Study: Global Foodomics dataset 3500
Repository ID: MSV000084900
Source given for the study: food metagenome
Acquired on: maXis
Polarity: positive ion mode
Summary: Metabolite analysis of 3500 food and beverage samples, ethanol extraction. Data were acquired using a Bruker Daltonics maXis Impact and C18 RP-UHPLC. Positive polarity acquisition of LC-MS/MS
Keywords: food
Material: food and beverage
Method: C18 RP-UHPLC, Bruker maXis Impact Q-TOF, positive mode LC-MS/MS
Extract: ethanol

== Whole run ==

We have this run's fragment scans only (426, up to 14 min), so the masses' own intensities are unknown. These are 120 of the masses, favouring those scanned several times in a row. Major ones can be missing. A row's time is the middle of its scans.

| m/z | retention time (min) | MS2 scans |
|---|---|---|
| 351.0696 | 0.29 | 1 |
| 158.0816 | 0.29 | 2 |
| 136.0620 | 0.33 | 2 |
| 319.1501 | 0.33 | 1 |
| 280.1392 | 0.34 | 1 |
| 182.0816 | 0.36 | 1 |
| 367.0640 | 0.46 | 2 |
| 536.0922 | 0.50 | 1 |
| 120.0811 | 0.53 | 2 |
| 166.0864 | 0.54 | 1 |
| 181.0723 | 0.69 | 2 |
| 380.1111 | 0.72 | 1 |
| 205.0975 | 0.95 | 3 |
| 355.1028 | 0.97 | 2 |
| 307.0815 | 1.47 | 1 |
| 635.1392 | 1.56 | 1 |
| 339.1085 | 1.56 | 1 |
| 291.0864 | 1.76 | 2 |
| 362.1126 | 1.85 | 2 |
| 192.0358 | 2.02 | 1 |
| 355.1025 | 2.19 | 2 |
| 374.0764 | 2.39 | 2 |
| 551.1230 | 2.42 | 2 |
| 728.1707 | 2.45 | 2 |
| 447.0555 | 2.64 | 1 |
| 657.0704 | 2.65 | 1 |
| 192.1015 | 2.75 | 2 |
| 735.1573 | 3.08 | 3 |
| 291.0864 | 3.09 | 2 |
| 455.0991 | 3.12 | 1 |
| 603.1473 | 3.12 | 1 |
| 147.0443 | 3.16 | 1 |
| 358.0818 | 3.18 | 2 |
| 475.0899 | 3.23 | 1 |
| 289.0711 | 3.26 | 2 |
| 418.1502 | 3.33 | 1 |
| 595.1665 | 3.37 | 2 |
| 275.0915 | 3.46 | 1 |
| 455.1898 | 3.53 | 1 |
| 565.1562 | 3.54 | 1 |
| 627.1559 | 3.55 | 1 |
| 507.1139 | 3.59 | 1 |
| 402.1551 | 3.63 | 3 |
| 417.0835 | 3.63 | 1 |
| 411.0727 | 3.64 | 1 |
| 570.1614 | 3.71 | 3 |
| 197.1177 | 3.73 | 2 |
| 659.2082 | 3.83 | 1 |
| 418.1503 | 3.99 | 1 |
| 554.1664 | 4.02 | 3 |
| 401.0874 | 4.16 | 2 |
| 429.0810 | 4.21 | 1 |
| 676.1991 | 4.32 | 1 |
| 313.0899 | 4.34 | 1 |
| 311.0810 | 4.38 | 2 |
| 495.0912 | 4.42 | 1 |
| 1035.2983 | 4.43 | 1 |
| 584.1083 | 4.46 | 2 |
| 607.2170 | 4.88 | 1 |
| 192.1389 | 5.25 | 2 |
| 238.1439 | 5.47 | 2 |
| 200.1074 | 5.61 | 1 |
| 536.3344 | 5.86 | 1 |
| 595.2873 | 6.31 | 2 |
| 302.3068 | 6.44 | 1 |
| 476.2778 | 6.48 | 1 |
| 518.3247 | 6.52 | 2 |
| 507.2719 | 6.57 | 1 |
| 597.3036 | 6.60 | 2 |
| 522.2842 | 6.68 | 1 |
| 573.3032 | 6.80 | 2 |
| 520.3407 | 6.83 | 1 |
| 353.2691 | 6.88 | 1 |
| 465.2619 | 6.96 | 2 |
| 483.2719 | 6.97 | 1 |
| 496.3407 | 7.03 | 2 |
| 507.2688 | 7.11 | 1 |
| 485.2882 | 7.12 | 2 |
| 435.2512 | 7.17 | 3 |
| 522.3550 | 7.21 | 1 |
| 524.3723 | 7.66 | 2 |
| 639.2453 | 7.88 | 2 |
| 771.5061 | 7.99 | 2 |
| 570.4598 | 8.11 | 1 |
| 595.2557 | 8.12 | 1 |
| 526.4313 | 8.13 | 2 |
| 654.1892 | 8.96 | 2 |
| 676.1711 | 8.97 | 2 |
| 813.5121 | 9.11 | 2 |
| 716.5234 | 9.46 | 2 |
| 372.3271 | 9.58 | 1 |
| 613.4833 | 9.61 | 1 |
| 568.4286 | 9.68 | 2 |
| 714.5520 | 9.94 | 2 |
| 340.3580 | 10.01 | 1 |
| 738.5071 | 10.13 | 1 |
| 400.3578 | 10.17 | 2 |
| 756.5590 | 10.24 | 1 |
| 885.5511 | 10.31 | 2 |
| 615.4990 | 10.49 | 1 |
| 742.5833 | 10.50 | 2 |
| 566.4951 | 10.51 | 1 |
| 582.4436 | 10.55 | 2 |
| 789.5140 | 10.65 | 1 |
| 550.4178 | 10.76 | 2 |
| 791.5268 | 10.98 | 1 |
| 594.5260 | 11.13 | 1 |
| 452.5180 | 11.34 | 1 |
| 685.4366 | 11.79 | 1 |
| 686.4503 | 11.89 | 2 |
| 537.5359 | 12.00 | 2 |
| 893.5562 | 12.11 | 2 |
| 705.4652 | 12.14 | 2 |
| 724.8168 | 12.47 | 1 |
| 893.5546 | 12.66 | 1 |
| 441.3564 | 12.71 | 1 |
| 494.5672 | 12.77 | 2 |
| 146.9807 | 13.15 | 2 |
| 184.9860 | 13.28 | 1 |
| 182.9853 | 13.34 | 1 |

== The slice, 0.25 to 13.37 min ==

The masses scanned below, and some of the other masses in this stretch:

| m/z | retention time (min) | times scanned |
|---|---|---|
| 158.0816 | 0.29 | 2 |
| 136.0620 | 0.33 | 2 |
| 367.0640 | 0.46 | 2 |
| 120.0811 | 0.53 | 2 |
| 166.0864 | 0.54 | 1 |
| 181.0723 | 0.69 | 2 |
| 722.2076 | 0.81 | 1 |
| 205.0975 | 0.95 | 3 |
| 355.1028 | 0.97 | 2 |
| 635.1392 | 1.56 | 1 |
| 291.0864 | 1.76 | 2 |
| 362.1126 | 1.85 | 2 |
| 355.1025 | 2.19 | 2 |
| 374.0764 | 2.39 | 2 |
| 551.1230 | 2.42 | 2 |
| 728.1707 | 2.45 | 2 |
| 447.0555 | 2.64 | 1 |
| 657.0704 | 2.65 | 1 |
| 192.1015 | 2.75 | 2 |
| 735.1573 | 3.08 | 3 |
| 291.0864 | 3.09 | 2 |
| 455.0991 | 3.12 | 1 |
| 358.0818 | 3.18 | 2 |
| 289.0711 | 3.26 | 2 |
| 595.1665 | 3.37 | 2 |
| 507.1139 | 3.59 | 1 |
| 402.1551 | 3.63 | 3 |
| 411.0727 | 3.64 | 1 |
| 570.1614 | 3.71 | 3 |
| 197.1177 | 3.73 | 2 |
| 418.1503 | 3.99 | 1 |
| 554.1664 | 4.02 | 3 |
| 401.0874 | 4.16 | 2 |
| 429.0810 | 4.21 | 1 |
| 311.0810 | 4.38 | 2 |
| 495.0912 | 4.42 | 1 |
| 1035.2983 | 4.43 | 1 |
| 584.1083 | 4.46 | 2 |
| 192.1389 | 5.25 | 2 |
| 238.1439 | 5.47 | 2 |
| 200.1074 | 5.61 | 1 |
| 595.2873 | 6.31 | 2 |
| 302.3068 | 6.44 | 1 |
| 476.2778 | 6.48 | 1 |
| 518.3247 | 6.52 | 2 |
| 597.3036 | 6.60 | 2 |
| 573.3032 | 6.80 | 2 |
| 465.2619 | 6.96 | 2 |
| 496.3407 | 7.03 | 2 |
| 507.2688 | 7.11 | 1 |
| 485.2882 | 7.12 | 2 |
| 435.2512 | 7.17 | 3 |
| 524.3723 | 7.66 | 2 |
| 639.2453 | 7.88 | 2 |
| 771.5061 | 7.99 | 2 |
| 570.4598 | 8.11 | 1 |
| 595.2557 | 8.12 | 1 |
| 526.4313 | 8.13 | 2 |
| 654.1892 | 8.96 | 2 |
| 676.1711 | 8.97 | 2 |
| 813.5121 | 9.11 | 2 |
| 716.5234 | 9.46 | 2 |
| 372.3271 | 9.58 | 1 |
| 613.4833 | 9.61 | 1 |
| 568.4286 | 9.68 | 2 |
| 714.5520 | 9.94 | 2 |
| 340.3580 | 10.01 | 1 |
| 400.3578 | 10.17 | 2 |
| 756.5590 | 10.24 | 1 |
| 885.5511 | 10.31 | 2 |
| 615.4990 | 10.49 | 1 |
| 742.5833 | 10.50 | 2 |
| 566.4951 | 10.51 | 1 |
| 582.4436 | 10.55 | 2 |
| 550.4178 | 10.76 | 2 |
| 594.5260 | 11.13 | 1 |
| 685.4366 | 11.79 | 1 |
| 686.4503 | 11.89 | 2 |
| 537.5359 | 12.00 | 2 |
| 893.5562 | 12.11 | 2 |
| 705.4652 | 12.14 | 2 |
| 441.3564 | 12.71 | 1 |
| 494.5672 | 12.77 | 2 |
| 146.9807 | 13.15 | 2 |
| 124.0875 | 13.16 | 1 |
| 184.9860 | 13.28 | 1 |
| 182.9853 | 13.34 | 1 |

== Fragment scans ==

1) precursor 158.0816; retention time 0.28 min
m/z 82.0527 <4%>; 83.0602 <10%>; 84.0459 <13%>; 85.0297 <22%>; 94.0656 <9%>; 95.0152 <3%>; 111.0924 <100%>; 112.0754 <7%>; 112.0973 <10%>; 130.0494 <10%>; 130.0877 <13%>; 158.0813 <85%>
Tentative composition C7H12NO3+. This ion alone may not settle the call.

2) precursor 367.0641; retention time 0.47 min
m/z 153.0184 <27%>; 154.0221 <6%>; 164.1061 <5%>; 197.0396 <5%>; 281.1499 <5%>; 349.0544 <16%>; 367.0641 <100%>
[M+Na]+ of C14H16O10, probably Theogallin, O=C(OC1CC(O)(C(=O)O)CC(O)C1O)c1cc(O)c(O)c(O)c1. Estimated probability 0.73. Class: Organooxygen compounds.
Assigned peaks: 153.0184 C7H5O4+; 349.0544 C14H14NaO9+ (H2O lost); 367.0641 C14H16NaO10+ precursor
Candidates for C14H16O10 [M+Na]+, with the chance of each: Theogallin, O=C(OC1CC(O)(C(=O)O)CC(O)C1O)c1cc(O)c(O)c(O)c1 0.73; 4-O-Galloylquinic acid, O=C(OC1C(O)CC(O)(C(=O)O)CC1O)c1cc(O)c(O)c(O)c1 0.15; something else 0.12

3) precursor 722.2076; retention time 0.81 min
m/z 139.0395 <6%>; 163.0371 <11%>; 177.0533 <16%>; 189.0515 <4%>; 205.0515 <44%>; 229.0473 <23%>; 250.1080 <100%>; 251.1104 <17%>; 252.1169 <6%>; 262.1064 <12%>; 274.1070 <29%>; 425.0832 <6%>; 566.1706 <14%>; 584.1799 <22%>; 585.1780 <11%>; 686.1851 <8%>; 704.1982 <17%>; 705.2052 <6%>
Level 4: C29H32FN7O14 | [M+H]+.
Assigned peaks: 139.0395 C7H7O3+; 250.1080 C13H16NO4+; 274.1070 C8H13FN7O3+; 585.1780 C22H29N6O13+ (C7H4FNO lost); 686.1851 C29H29FN7O12+ (2 H2O lost); 704.1982 C29H31FN7O13+ (H2O lost)

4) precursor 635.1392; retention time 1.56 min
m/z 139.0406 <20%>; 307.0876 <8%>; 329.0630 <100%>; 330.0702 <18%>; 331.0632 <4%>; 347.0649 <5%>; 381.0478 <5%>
Composition C30H28NaO14+; not identified further. Estimated probability 1.00.
Assigned peaks: 329.0630 C15H14NaO7+; 381.0478 C16H13O11+

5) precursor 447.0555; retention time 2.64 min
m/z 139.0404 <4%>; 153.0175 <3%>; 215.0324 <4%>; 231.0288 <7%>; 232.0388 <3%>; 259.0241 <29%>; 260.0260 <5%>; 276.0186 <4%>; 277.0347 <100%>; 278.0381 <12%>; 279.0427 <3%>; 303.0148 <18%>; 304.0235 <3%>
Composition C20H15O12+; not identified further. Estimated probability 0.91.
Assigned peaks: 231.0288 C12H7O5+; 259.0241 C13H7O6+ (C7H8O6 lost); 277.0347 C13H9O7+ (C7H6O5 lost)

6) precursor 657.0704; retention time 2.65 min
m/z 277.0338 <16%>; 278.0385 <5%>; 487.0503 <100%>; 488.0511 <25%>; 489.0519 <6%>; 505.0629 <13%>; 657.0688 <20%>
Likely formula C27H22O18 ([M+Na]+, ion C27H22NaO18+). Estimated probability 1.00.
Assigned peaks: 505.0629 C22H17O14+ (C5H5NaO4 lost); 657.0688 C27H22NaO18+ precursor
Candidates for C27H22O18 [M+Na]+, with the chance of each: Corilagin, O=C(OC1OC2COC(=O)c3cc(O)c(O)c(O)c3-c3c(cc(O)c(O)c3O)C(=O)OC(C2O)C1O)c1cc(O)c(O)c(O)c1 0.11; O=C(OC(C(=O)CO)C1OC(=O)c2cc(O)c(O)c(O)c2-c2c(cc(O)c(O)c2O)C(=O)OCC1O)c1cc(O)c(O)c(O)c1 0.08; sanguiin h4, O=C(OC1OC(CO)C(O)C2OC(=O)c3cc(O)c(O)c(O)c3-c3c(cc(O)c(O)c3O)C(=O)OC12)c1cc(O)c(O)c(O)c1 0.06; Strictinin, O=C(OC1OC2COC(=O)c3cc(O)c(O)c(O)c3-c3c(cc(O)c(O)c3O)C(=O)OC2C(O)C1O)c1cc(O)c(O)c(O)c1 0.04; Phyllanemblinin B, O=C(OC1OC(CO)C2OC(=O)c3cc(O)c(O)c(O)c3-c3c(cc(O)c(O)c3O)C(=O)OC1C2O)c1cc(O)c(O)c(O)c1 0.04; something else 0.67

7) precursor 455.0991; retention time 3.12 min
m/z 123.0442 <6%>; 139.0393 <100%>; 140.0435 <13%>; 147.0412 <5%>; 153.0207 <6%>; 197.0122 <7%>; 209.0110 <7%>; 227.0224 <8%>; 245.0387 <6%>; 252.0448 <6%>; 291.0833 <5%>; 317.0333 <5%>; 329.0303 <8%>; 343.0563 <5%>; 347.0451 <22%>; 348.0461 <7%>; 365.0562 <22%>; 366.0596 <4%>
Low-mass fragments fit 139.0393 C7H7O3+, 123.0442 C7H7O2+.

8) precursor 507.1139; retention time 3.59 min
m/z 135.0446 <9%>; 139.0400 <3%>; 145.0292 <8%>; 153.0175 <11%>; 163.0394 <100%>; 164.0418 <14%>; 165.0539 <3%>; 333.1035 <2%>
Composition C23H23O13+; not identified further. Estimated probability 1.00.
Assigned peaks: 135.0446 C8H7O2+; 145.0292 C9H5O2+; 163.0394 C9H7O3+

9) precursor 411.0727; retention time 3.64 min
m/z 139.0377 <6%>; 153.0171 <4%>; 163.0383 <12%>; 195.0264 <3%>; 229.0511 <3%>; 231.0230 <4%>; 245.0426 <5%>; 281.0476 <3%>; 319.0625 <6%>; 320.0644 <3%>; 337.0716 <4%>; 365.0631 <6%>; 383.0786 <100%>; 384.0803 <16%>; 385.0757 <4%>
Neutral losses: CO to 383.0786. Tentative formulas, best first: C20H13F2N4O2S+, score 0.81. Under C20H13F2N4O2S+: assigned product ions: 383.0786 C19H13F2N4OS+, 319.0625 C17H8FN4O2+, 245.0426 C17H9S+, 153.0171 C8H6FS+.

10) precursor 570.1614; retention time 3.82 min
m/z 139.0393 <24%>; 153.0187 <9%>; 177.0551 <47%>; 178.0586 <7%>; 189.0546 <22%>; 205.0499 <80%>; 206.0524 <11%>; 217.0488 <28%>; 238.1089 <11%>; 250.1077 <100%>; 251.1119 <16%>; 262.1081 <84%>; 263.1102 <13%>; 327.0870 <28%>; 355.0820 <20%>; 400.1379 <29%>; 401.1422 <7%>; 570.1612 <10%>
[M+H]+, C28H27NO12, CCN1C(=O)CCC1c1c(O)cc(O)c2c1OC(c1cc(O)c(O)c(O)c1)C(OC(=O)c1cc(O)c(O)c(O)c1)C2, Purines V-VIII gallate [level 2].
Assigned peaks: 139.0393 C7H7O3+; 153.0187 C7H5O4+; 177.0551 C10H9O3+; 189.0546 C11H9O3+; 205.0499 C11H9O4+; 238.1089 C12H16NO4+; 250.1077 C13H16NO4+; 262.1081 C14H16NO4+; 327.0870 C18H15O6+; 355.0820 C19H15O7+; 570.1612 C28H28NO12+ precursor

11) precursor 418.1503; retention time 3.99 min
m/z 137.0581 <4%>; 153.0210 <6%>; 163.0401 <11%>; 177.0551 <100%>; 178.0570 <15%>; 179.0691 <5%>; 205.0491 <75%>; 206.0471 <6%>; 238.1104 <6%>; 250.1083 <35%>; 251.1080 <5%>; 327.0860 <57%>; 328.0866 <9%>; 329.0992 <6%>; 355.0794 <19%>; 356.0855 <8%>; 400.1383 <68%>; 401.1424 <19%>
Tentatively CCN1C(=O)CCC1c1c(O)cc(O)c2c1OC(c1cc(O)c(O)c(O)c1)C(O)C2 (C21H23NO8, [M+H]+). Estimated probability 0.66.
Assigned peaks: 163.0401 C9H7O3+; 177.0551 C10H9O3+; 205.0491 C11H9O4+; 250.1083 C13H16NO4+ (C8H8O4 lost); 251.1080 C17H15O2+ (C4H9NO6 lost); 327.0860 C18H15O6+ (C3H9NO2 lost)
Candidates for C21H23NO8 [M+H]+, with the chance of each: CCN1C(=O)CCC1c1c(O)cc(O)c2c1OC(c1cc(O)c(O)c(O)c1)C(O)C2 0.66; something else 0.34

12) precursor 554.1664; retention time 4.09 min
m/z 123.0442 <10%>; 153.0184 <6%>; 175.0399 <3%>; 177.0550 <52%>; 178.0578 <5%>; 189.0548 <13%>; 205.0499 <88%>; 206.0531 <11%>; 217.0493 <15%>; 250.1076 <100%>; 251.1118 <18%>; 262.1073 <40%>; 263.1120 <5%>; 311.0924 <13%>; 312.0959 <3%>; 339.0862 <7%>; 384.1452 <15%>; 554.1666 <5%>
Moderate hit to Purines I-IV gallate, c1(O)cc(C2Oc3c(c(O)cc(O)c3C3CCC(=O)N3CC)CC2OC(=O)c2cc(O)c(O)c(O)c2)ccc1O; C28H27NO11 as [M+H]+. The formula is firmer than the structure.
Assigned peaks: 123.0442 C7H7O2+; 153.0184 C7H5O4+; 177.0550 C10H9O3+; 189.0548 C11H9O3+; 205.0499 C11H9O4+; 250.1076 C13H16NO4+; 262.1073 C14H16NO4+; 384.1452 C21H22NO6+ (C7H6O5 lost); 554.1666 C28H28NO11+ precursor

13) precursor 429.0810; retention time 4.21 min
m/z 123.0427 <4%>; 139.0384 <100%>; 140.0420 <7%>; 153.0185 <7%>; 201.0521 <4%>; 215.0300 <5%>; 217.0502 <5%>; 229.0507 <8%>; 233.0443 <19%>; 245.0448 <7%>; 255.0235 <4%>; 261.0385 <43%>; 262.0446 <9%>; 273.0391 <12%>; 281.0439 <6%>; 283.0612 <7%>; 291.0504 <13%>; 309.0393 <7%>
Tentative formulas, best first: C16H18ClN4O8+, score 0.09.

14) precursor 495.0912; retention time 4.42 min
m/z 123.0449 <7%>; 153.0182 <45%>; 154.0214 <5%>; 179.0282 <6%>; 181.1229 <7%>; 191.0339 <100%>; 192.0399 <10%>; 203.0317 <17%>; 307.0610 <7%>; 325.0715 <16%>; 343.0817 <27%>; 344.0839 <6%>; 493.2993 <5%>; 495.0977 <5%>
Low-mass fragments fit 123.0449 C7H7O2+.

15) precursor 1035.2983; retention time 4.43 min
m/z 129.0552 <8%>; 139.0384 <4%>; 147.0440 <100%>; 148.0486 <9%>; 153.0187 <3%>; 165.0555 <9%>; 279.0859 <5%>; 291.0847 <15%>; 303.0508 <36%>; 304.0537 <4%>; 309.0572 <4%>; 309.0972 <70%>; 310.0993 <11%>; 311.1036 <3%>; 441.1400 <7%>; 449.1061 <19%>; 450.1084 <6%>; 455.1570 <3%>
Composition C47H55O26+; not identified further. Estimated probability 0.98.
Assigned peaks: 129.0552 C6H9O3+; 139.0384 C7H7O3+; 147.0440 C9H7O2+; 165.0555 C9H9O3+; 303.0508 C15H11O7+; 309.0972 C15H17O7+; 441.1400 C20H25O11+

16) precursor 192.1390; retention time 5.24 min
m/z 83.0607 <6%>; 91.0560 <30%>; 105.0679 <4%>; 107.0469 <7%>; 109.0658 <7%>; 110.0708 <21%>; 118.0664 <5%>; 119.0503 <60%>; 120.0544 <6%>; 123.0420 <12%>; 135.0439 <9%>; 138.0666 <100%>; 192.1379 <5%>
Tentative composition C12H18NO+. Much of the strong signal is not assigned to this ion.

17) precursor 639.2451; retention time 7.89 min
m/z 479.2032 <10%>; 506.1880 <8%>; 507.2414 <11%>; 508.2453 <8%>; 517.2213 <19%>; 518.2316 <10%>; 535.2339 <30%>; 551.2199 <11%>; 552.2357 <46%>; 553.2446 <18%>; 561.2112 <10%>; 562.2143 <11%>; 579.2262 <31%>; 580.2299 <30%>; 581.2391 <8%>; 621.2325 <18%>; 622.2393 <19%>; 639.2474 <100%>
Likely formula C35H34N4O8 ([M+H]+, ion C35H35N4O8+).

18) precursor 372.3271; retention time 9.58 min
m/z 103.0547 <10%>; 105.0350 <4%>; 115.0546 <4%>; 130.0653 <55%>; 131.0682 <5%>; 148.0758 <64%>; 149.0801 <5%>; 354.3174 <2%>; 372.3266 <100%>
Likely formula C25H41NO ([M+H]+, ion C25H42NO+). Estimated probability 0.82.
Assigned peaks: 103.0547 C8H7+; 115.0546 C9H7+; 130.0653 C9H8N+; 148.0758 C9H10NO+; 372.3266 C25H42NO+ precursor
Candidates for C25H41NO [M+H]+, with the chance of each: N-hexadecyl-3-phenylprop-2-enamide, CCCCCCCCCCCCCCCCNC(=O)C=Cc1ccccc1 0.21; CCCCCCCCCCCCCCCC[N+]([O-])=CC=Cc1ccccc1 (in silico) 0.15; something else 0.64

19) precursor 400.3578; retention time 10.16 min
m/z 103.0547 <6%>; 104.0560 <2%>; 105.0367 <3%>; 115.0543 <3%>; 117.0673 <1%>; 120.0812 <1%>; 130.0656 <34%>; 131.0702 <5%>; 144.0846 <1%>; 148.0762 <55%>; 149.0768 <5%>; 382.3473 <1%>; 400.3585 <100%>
Best formula C27H45NO as [M+H]+; not identified further.
Assigned peaks: 103.0547 C8H7+; 115.0543 C9H7+; 130.0656 C9H8N+; 148.0762 C9H10NO+; 400.3585 C27H46NO+ precursor

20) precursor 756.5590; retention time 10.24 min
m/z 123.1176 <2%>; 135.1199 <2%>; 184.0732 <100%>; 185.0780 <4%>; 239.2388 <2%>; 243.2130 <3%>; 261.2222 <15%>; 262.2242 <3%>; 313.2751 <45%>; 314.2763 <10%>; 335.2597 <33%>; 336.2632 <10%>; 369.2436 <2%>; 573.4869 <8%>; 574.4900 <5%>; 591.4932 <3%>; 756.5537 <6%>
Probably PC 34:3, C42H78NO8P, as [M+H]+. Estimated probability 0.76.
Assigned peaks: 184.0732 C5H15NO4P+; 261.2222 C18H29O+; 313.2751 C19H37O3+; 335.2597 C21H35O3+; 756.5537 C42H79NO8P+ precursor

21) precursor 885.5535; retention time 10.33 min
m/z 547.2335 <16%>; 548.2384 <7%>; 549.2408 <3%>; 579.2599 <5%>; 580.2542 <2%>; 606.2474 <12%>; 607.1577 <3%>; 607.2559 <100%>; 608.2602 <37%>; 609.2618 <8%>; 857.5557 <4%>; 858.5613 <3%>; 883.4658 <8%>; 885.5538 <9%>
Likely formula C55H72N4O6 ([M+H]+, ion C55H73N4O6+). Estimated probability 0.88. Class: Tetrapyrroles and derivatives.
Assigned peaks: 547.2335 C33H31N4O4+; 579.2599 C34H35N4O5+; 606.2474 C35H34N4O6+•; 607.2559 C35H35N4O6+; 885.5538 C55H73N4O6+ precursor

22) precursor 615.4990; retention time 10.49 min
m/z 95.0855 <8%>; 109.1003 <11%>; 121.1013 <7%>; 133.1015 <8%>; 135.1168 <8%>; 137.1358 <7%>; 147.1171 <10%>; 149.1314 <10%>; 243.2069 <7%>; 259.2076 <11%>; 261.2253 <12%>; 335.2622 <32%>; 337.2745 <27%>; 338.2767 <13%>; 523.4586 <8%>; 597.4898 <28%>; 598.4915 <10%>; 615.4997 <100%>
Composition C39H67O5+; not identified further. This scan alone may not settle the call.

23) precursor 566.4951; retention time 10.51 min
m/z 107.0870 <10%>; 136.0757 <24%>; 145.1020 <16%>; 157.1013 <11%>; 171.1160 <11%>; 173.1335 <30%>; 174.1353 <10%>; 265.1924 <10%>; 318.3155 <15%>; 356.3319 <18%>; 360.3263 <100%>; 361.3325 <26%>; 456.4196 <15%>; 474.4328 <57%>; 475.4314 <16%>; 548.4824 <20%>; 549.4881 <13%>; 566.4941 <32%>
Formula only (level 4): C38H63NO2, [M+H]+.
Assigned peaks: 136.0757 C8H10NO+; 145.1020 C11H13+; 157.1013 C12H13+; 173.1335 C13H17+; 318.3155 C22H40N+; 356.3319 C25H42N+; 360.3263 C24H42NO+; 456.4196 C31H54NO+ (C7H10O lost); 474.4328 C31H56NO2+ (C7H8 lost); 475.4314 C35H55+ (C3H9NO2 lost); 548.4824 C38H62NO+ (H2O lost); 566.4941 C38H64NO2+ precursor

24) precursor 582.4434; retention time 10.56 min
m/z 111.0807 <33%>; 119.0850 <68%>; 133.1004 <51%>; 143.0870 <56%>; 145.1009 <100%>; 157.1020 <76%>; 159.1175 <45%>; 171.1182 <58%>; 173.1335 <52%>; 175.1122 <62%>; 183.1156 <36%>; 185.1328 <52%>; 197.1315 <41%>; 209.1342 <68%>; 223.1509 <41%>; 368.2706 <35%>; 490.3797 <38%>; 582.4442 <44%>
Low-mass fragments fit 173.1335 C13H17+, 159.1175 C12H15+, 157.1020 C12H13+, 111.0807 C7H11O+.

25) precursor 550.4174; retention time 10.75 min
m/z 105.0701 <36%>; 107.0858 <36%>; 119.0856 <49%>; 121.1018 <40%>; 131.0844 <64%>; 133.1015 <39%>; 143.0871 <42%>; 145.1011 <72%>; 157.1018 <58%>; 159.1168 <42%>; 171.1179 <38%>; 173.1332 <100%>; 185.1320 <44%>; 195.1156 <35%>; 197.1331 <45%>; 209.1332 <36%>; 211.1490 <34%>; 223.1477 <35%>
Low-mass fragments fit 173.1332 C13H17+, 171.1179 C13H15+, 159.1168 C12H15+, 157.1018 C12H13+, 145.1011 C11H13+, 133.1015 C10H13+, 121.1018 C9H13+, 119.0856 C9H11+, 107.0858 C8H11+, 105.0701 C8H9+.

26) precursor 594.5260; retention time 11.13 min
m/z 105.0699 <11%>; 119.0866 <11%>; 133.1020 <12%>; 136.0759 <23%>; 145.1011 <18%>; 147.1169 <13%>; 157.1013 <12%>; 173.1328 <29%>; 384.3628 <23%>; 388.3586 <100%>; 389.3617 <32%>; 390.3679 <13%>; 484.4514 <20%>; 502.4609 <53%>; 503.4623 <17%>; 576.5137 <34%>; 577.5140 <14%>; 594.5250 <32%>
Low-mass fragments fit 173.1328 C13H17+, 157.1013 C12H13+, 147.1169 C11H15+, 145.1011 C11H13+, 136.0759 C8H10NO+, 133.1020 C10H13+, 105.0699 C8H9+. Commonly read as 136.0759 (tyrosine immonium), though other structures fit.

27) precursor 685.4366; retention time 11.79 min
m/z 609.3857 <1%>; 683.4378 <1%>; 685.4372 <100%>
Composition C42H63NaO4P+; not identified further. This ion alone may not settle the call.

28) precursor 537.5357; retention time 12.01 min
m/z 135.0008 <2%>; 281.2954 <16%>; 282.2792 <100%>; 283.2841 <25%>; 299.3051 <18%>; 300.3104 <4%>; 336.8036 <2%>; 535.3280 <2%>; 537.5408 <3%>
Tentatively N-[2-(hexadecanoylamino)ethyl]hexadecanamide, CCCCCCCCCCCCCCCC(=O)NCCNC(=O)CCCCCCCCCCCCCCC or a related isomer (C34H68N2O2, [M+H]+). Estimated probability 0.68.
Assigned peaks: 281.2954 C18H37N2+; 282.2792 C18H36NO+; 537.5408 C34H69N2O2+ precursor

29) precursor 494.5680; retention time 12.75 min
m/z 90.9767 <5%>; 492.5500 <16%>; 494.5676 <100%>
Composition C34H72N+; not identified further. This scan alone may not settle the call.

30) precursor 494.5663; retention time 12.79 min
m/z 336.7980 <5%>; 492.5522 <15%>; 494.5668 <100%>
Composition C34H72N+; not identified further.

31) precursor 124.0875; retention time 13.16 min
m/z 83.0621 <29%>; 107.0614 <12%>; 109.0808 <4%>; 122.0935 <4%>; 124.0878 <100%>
Tentative composition C6H10N3+.

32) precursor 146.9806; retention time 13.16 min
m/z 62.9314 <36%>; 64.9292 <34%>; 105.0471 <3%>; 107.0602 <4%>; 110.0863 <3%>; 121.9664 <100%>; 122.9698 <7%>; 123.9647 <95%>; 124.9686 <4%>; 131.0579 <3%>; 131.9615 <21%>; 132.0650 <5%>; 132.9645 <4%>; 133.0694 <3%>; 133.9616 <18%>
Likely inorganic or metal-containing ion. Estimated probability 0.80.

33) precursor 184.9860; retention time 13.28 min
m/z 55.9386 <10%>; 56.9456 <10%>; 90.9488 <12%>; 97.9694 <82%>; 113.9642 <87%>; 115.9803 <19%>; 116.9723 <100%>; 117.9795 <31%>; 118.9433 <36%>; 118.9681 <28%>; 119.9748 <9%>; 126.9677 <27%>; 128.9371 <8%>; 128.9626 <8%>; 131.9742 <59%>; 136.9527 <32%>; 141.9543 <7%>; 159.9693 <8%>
Likely inorganic or metal-containing ion. Estimated probability 0.80.

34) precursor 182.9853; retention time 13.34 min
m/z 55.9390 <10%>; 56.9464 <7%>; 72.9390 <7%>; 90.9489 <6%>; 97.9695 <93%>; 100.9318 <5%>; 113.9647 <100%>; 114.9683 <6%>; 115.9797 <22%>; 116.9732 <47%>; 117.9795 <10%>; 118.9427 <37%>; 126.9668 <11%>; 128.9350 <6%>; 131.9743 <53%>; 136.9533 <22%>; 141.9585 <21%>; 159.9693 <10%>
Likely inorganic or metal-containing ion. Estimated probability 0.80.

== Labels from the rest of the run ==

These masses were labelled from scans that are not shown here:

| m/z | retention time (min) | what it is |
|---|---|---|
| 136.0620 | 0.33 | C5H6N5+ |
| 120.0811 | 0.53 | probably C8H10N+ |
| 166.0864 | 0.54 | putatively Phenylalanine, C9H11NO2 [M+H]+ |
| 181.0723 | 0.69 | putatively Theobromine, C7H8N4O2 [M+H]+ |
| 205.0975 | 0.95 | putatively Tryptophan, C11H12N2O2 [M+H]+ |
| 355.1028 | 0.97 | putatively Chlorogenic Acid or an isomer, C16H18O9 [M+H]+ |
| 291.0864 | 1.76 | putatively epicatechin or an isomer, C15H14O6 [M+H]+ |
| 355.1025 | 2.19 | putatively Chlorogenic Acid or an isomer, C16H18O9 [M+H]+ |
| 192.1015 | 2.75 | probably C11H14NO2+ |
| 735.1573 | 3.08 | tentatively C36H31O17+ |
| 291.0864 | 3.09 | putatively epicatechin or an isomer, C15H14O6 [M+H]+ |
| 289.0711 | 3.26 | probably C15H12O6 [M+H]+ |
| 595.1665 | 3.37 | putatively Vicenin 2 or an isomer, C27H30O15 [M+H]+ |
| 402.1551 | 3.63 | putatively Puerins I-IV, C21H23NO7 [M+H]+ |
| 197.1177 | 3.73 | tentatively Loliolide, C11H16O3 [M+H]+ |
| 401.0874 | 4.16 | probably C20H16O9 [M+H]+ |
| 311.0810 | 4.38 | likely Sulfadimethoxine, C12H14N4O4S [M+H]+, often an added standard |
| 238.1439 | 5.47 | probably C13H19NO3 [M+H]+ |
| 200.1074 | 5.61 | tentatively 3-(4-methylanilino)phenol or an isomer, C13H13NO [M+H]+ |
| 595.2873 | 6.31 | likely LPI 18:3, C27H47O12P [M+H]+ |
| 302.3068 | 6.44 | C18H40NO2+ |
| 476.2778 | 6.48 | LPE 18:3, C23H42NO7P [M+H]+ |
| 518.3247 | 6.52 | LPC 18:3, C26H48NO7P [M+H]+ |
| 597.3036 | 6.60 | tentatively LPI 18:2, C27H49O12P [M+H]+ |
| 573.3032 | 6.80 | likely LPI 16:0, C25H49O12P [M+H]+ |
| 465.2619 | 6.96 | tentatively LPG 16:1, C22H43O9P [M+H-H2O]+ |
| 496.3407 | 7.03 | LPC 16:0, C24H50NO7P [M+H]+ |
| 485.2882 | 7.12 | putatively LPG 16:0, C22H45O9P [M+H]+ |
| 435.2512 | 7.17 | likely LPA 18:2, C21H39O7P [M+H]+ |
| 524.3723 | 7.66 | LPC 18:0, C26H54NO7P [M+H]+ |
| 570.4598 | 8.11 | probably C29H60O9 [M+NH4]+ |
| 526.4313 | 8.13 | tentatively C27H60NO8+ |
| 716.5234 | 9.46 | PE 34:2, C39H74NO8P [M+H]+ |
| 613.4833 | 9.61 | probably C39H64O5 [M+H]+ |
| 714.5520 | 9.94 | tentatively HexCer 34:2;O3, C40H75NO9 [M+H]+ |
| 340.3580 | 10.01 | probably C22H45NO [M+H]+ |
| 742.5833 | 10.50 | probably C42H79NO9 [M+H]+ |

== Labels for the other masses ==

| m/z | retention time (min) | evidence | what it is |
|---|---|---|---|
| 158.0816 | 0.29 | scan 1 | tentatively C7H12NO3+ |
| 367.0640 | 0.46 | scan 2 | likely Theogallin, C14H16O10 [M+Na]+ |
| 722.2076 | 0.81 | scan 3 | probably C29H32FN7O14 [M+H]+ |
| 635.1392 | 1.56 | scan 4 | C30H28NaO14+ |
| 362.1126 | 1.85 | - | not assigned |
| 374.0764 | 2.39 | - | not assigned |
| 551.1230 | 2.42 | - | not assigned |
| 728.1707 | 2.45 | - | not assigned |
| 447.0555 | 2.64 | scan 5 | C20H15O12+ |
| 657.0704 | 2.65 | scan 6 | probably C27H22O18 [M+Na]+ |
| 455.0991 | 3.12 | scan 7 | not assigned |
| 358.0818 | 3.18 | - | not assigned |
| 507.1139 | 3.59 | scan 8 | C23H23O13+ |
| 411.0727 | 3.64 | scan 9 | not assigned |
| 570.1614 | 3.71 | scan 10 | putatively Purines V-VIII gallate, C28H27NO12 [M+H]+ |
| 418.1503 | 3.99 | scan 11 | tentatively CCN1C(=O)CCC1c1c(O)cc(O)c2c1OC(c1cc(O)c(O)c(O)c1)C(O)C2, C21H23NO8 [M+H]+ |
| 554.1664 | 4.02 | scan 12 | tentatively Purines I-IV gallate or an isomer, C28H27NO11 [M+H]+ |
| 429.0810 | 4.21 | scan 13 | not assigned |
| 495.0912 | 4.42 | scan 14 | not assigned |
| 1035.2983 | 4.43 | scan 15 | C47H55O26+ |
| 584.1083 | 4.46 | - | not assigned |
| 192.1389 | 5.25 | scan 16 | tentatively C12H18NO+ (the spectrum may be mixed) |
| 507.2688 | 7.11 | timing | probably [M+Na]+ of the molecule that gives 485.2882 (putatively LPG 16:0) |
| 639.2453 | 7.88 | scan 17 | probably C35H34N4O8 [M+H]+ |
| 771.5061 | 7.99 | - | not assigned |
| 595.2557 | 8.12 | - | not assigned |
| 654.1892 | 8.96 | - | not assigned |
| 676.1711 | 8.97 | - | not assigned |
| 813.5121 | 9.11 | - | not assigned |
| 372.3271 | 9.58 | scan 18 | probably C25H41NO [M+H]+ |
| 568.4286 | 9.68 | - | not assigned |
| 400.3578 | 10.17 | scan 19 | probably C27H45NO [M+H]+ |
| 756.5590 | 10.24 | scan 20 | likely PC 34:3, C42H78NO8P [M+H]+ |
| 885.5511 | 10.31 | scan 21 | probably C55H72N4O6 [M+H]+ |
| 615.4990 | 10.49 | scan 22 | probably C39H67O5+ |
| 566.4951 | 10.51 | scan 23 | probably C38H63NO2 [M+H]+ |
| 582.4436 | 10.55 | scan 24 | not assigned |
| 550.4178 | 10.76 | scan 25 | not assigned |
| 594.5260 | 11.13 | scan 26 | not assigned |
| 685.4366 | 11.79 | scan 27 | probably C42H63NaO4P+ |
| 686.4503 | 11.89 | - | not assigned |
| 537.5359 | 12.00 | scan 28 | tentatively N-[2-(hexadecanoylamino)ethyl]hexadecanamide or an isomer, C34H68N2O2 [M+H]+, usually a lab contaminant |
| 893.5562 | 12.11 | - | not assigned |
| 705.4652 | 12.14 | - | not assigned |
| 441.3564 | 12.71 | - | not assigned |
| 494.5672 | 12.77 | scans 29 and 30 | probably C34H72N+ |
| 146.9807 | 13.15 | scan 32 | probably an inorganic or metal-containing ion |
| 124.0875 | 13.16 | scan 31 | tentatively C6H10N3+ |
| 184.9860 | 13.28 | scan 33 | probably an inorganic or metal-containing ion |
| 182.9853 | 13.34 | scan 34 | probably an inorganic or metal-containing ion |

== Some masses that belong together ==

- At 7.12 min, 2 masses probably come from one molecule, putatively LPG 16:0 (C22H45O9P): 485.2882 [M+H]+ and 507.2688 [M+Na]+.